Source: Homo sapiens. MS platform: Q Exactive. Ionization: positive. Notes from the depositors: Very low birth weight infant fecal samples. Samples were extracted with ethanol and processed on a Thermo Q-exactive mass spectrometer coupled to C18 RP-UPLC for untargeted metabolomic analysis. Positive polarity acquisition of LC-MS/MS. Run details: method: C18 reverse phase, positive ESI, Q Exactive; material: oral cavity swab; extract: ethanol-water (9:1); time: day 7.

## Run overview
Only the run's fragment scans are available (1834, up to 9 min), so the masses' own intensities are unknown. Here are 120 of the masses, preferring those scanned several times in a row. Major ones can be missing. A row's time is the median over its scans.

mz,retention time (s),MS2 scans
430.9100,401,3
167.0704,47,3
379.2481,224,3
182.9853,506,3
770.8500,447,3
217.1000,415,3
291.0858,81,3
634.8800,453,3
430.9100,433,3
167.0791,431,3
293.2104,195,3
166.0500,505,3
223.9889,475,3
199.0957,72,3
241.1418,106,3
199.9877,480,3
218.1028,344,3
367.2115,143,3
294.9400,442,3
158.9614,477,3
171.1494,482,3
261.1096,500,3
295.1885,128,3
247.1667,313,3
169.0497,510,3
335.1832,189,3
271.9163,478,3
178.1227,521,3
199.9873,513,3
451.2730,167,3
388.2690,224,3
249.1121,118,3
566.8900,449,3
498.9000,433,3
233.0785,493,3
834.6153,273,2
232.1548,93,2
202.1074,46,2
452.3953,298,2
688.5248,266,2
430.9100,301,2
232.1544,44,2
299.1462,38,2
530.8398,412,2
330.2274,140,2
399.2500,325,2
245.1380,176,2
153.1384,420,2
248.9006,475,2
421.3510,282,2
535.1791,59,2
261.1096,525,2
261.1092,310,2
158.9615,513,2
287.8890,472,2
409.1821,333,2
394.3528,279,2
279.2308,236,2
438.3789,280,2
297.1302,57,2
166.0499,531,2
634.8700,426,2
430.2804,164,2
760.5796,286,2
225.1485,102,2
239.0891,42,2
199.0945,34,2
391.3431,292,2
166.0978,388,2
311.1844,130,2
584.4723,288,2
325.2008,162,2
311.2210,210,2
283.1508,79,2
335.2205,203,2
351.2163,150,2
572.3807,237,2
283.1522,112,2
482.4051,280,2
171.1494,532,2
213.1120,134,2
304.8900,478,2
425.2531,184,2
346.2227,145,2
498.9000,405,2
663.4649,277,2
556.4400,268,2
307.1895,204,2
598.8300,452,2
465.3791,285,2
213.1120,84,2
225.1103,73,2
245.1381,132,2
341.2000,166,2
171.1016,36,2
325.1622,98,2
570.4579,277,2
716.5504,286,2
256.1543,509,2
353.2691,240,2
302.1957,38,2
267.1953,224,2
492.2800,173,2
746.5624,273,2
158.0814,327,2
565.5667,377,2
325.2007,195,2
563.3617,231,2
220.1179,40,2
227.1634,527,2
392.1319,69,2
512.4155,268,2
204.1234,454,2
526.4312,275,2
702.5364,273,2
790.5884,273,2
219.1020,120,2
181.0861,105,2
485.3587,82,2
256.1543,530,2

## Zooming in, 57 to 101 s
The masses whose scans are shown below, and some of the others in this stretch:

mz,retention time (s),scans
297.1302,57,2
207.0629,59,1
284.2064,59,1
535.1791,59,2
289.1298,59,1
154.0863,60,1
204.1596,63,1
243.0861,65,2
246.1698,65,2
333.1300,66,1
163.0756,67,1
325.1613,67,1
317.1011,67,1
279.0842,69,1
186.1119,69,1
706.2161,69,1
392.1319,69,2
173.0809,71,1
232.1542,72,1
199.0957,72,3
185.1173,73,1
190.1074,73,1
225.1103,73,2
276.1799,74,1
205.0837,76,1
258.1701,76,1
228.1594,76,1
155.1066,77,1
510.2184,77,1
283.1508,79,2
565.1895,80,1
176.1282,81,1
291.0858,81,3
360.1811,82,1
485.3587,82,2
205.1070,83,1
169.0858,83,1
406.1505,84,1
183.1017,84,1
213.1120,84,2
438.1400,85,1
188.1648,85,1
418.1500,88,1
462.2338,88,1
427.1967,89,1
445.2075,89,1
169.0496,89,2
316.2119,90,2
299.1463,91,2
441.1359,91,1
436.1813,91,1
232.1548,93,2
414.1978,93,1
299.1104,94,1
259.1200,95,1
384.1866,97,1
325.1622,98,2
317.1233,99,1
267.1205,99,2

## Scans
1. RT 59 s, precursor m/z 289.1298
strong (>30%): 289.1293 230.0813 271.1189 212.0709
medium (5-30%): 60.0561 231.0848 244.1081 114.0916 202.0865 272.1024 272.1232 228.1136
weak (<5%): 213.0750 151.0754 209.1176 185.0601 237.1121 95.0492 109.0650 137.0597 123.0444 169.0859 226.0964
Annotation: Ion C14H17N4O3+, likely [M+H]+ of C14H16N4O3; structure open.

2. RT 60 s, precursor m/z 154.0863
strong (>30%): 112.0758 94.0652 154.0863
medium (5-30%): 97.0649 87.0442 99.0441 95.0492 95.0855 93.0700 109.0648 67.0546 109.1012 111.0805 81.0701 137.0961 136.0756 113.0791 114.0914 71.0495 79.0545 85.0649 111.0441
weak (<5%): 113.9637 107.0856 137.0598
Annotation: Composition C8H12NO2+; not identified further.

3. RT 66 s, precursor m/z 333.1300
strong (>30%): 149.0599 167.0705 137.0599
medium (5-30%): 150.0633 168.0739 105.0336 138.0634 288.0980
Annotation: The ion at 167.0705 would be the monomer if this is a proton-bound dimer. Ranked ion formulas (unconfirmed): C13H21N2O8+ 0.36.

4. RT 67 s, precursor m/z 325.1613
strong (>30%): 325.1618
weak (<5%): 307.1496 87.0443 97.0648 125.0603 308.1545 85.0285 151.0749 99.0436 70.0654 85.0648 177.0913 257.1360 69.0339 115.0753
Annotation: Level 4: C12H24N2O8 | [M+H]+.

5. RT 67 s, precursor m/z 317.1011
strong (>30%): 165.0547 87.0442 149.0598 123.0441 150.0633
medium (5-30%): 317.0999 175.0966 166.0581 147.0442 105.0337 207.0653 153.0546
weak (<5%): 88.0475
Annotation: Ion C17H17O6+, likely [M+H]+ of C17H16O6; structure open.

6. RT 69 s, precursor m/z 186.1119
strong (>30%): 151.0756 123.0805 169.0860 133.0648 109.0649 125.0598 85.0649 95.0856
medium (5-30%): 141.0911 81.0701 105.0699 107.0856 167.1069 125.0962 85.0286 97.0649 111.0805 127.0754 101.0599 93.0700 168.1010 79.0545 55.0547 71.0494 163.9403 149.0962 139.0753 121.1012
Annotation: Composition C9H16NO3+; not identified further.

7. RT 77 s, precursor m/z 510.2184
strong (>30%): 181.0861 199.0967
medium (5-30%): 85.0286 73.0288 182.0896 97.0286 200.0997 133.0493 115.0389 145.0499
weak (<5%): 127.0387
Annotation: Ion C21H36NO13+, likely [M+NH4]+ of C21H32O13; structure open.

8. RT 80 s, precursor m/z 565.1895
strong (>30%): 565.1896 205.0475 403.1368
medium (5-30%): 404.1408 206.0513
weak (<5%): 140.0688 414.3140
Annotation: Ion C25H34NaO13+, likely [M+Na]+ of C25H34O13; structure open.

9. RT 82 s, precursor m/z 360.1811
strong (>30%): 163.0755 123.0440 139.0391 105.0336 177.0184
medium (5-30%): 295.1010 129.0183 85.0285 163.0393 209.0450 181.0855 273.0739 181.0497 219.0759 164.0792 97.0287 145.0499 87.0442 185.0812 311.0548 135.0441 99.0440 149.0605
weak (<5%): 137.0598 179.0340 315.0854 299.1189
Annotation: Ion C20H26NO5+, likely [M+NH4]+ of C20H22O5; structure open.

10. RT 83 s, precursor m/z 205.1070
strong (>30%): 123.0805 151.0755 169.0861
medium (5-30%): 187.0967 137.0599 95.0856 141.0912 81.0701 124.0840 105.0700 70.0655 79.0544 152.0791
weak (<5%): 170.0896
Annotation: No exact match. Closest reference: Hydroxysebacic acid, O=C(O)CCCCCCC(O)CC(=O)O ([M+H]+ 219.1227), shifted by -14.0157 (-CH2). Formula C9H16O5, [M+H]+. The scaffold is a hypothesis.

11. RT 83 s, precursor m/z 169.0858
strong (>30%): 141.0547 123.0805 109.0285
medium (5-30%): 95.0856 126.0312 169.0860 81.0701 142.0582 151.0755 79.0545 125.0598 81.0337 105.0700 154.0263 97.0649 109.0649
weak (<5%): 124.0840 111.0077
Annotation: Comes out with scan 10, and the two masses fit one molecule, C9H16O5, as [M+H]+ there and [M+H-2H2O]+ here. That would make the ion C9H13O3+.

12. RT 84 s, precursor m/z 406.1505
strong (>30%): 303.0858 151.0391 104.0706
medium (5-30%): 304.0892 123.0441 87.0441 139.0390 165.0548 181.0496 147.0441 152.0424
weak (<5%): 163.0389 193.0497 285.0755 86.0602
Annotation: Ion C20H24NO8+, likely [M+H]+ of C20H23NO8; structure open. Class: Flavonoids.
Ranked candidates for C20H23NO8 [M+H]+: O=C(O)CCCNCc1c(O)cc(O)c2c1OC(c1ccc(O)c(O)c1)C(O)C2 (in silico) (20%) | other (80%)

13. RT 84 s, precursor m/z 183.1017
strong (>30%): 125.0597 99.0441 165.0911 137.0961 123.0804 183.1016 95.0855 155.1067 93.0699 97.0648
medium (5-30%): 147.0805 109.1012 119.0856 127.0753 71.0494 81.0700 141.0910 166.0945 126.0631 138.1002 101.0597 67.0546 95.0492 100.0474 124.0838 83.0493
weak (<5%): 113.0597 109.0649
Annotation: Composition C10H15O3+; not identified further.

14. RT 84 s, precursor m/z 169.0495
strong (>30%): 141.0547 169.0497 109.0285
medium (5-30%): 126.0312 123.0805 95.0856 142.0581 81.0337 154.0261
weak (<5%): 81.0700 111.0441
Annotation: Ion C8H9O4+, likely [M+H]+ of C8H8O4; structure open.

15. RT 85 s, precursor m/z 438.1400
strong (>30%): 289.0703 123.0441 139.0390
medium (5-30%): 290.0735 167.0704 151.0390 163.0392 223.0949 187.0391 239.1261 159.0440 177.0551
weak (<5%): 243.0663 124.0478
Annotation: Ion C20H24NO10+, likely [M+NH4]+ of C20H20O10; structure open. Class: Flavonoids.

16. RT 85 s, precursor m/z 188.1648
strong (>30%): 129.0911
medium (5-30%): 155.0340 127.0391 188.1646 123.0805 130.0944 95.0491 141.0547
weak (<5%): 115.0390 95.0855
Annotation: Ion C10H22NO2+, likely [M]+ of C10H22NO2; structure open. Class: Organonitrogen compounds.
Ranked candidates for C10H22NO2 [M]+: trimethyl-[2-(3-methylbutanoyloxy)ethyl]azanium, CC(C)CC(=O)OCC[N+](C)(C)C (16%) | trimethyl(2-pentanoyloxyethyl)azanium, CCCCC(=O)OCC[N+](C)(C)C (8%) | other (76%)

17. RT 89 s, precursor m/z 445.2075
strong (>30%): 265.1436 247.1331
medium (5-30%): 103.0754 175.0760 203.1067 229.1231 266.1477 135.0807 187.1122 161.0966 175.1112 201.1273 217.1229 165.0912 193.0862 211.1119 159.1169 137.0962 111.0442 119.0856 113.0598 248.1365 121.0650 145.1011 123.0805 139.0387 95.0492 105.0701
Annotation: Ion C21H33O10+, likely [M+H]+ of C21H32O10; structure open. Class: Prenol lipids.
Ranked candidates for C21H32O10 [M+H]+: dihydrophaseic acid 4-O-glucoside, CC(C=CC1(O)C2(C)COC1(C)CC(OC1OC(CO)C(O)C(O)C1O)C2)=CC(=O)O (46%) | CC1C2(OC3OC(CO)C(O)C(O)C3O)CC34CC(=O)OC3(CC(O)C4C)C1(C)CO2 (5%) | other (49%)

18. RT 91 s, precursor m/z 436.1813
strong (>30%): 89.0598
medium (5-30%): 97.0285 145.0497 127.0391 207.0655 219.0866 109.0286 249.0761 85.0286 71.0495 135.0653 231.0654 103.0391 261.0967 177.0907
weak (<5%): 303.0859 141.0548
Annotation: Ion C18H30NO11+, likely [M+NH4]+ of C18H26O11; structure open. Class: Organooxygen compounds.

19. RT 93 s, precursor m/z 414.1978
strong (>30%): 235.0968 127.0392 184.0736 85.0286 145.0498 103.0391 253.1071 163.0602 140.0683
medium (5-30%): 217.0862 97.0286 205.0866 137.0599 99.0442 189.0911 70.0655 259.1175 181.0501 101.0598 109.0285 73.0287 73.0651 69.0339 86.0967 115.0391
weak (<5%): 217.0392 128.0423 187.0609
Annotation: Low-mass fragments fit 103.0391 C4H7O3+, 97.0286 C5H5O2+, 85.0286 C4H5O2+, 73.0287 C3H5O2+, 70.0655 C4H8N+.

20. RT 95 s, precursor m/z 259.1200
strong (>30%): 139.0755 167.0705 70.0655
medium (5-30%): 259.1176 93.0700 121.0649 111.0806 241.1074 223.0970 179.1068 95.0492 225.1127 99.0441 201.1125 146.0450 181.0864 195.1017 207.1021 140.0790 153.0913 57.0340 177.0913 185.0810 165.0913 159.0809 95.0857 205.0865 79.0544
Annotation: Low-mass fragments fit 95.0857 C7H11+, 93.0700 C7H9+, 79.0544 C6H7+, 70.0655 C4H8N+, 57.0340 C3H5O+. Commonly read as 70.0655 (proline immonium), though other structures fit.

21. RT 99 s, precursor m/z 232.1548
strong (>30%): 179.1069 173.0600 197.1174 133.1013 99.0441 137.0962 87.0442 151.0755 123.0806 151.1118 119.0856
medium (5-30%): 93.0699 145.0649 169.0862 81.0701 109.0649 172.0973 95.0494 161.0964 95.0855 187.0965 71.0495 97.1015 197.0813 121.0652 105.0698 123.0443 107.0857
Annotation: Composition C11H22NO4+; not identified further.

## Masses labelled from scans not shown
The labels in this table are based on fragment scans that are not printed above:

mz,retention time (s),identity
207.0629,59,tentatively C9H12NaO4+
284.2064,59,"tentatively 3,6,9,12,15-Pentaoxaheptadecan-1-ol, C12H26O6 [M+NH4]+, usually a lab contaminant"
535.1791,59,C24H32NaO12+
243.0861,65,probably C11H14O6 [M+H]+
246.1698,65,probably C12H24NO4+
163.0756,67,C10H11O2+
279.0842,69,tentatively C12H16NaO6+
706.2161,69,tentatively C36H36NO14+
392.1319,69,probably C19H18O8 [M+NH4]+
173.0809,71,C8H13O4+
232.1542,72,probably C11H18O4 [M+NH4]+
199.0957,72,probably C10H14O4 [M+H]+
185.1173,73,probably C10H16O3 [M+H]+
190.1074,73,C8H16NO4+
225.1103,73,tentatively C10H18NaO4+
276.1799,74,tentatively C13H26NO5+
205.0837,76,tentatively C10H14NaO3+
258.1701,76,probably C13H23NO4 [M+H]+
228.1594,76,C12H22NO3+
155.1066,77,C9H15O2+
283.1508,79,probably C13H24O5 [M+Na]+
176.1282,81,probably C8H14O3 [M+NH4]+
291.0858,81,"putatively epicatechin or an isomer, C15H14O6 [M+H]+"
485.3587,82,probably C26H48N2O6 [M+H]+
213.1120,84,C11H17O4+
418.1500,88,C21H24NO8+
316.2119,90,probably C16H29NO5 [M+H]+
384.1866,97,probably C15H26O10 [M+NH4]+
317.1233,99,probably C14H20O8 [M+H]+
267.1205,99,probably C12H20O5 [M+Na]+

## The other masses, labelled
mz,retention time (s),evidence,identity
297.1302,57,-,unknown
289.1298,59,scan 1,probably C14H16N4O3 [M+H]+
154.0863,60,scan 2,C8H12NO2+
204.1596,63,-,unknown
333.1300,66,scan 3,unknown
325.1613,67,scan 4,probably C12H24N2O8 [M+H]+
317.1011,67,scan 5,probably C17H16O6 [M+H]+
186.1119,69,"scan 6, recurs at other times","C9H16NO3+ (perhaps background, or a peak's tail)"
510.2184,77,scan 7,probably C21H32O13 [M+NH4]+
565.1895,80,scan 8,probably C25H34O13 [M+Na]+
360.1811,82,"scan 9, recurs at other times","probably C20H22O5 [M+NH4]+ (perhaps background, or a peak's tail)"
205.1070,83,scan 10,probably C9H16O5 [M+H]+
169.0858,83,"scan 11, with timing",probably [M+H-2H2O]+ of the molecule that gives 205.1070 (C9H16O5)
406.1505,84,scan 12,probably C20H23NO8 [M+H]+
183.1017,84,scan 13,C10H15O3+
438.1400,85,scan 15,probably C20H20O10 [M+NH4]+
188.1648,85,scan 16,probably C10H22NO2 [M]+
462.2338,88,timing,probably [M+NH4]+ of the molecule that gives 445.2075 (C21H32O10)
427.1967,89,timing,probably [M+H-H2O]+ of the molecule that gives 445.2075 (C21H32O10)
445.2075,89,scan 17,probably C21H32O10 [M+H]+
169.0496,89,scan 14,probably C8H8O4 [M+H]+
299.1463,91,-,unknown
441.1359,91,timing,probably [M+Na]+ of the molecule that gives 436.1813 (C18H26O11)
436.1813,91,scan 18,probably C18H26O11 [M+NH4]+
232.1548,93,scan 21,C11H22NO4+
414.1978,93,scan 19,unknown
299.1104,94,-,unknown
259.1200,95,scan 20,unknown
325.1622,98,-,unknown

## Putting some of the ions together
- At 83 s, 2 masses probably come from one molecule, C9H16O5: 205.1070 [M+H]+ and 169.0858 [M+H-2H2O]+.
- At 89 s, 3 masses probably come from one molecule, C21H32O10: 445.2075 [M+H]+, 462.2338 [M+NH4]+ and 427.1967 [M+H-H2O]+.
- At 91 s, 2 masses probably come from one molecule, C18H26O11: 436.1813 [M+NH4]+ and 441.1359 [M+Na]+.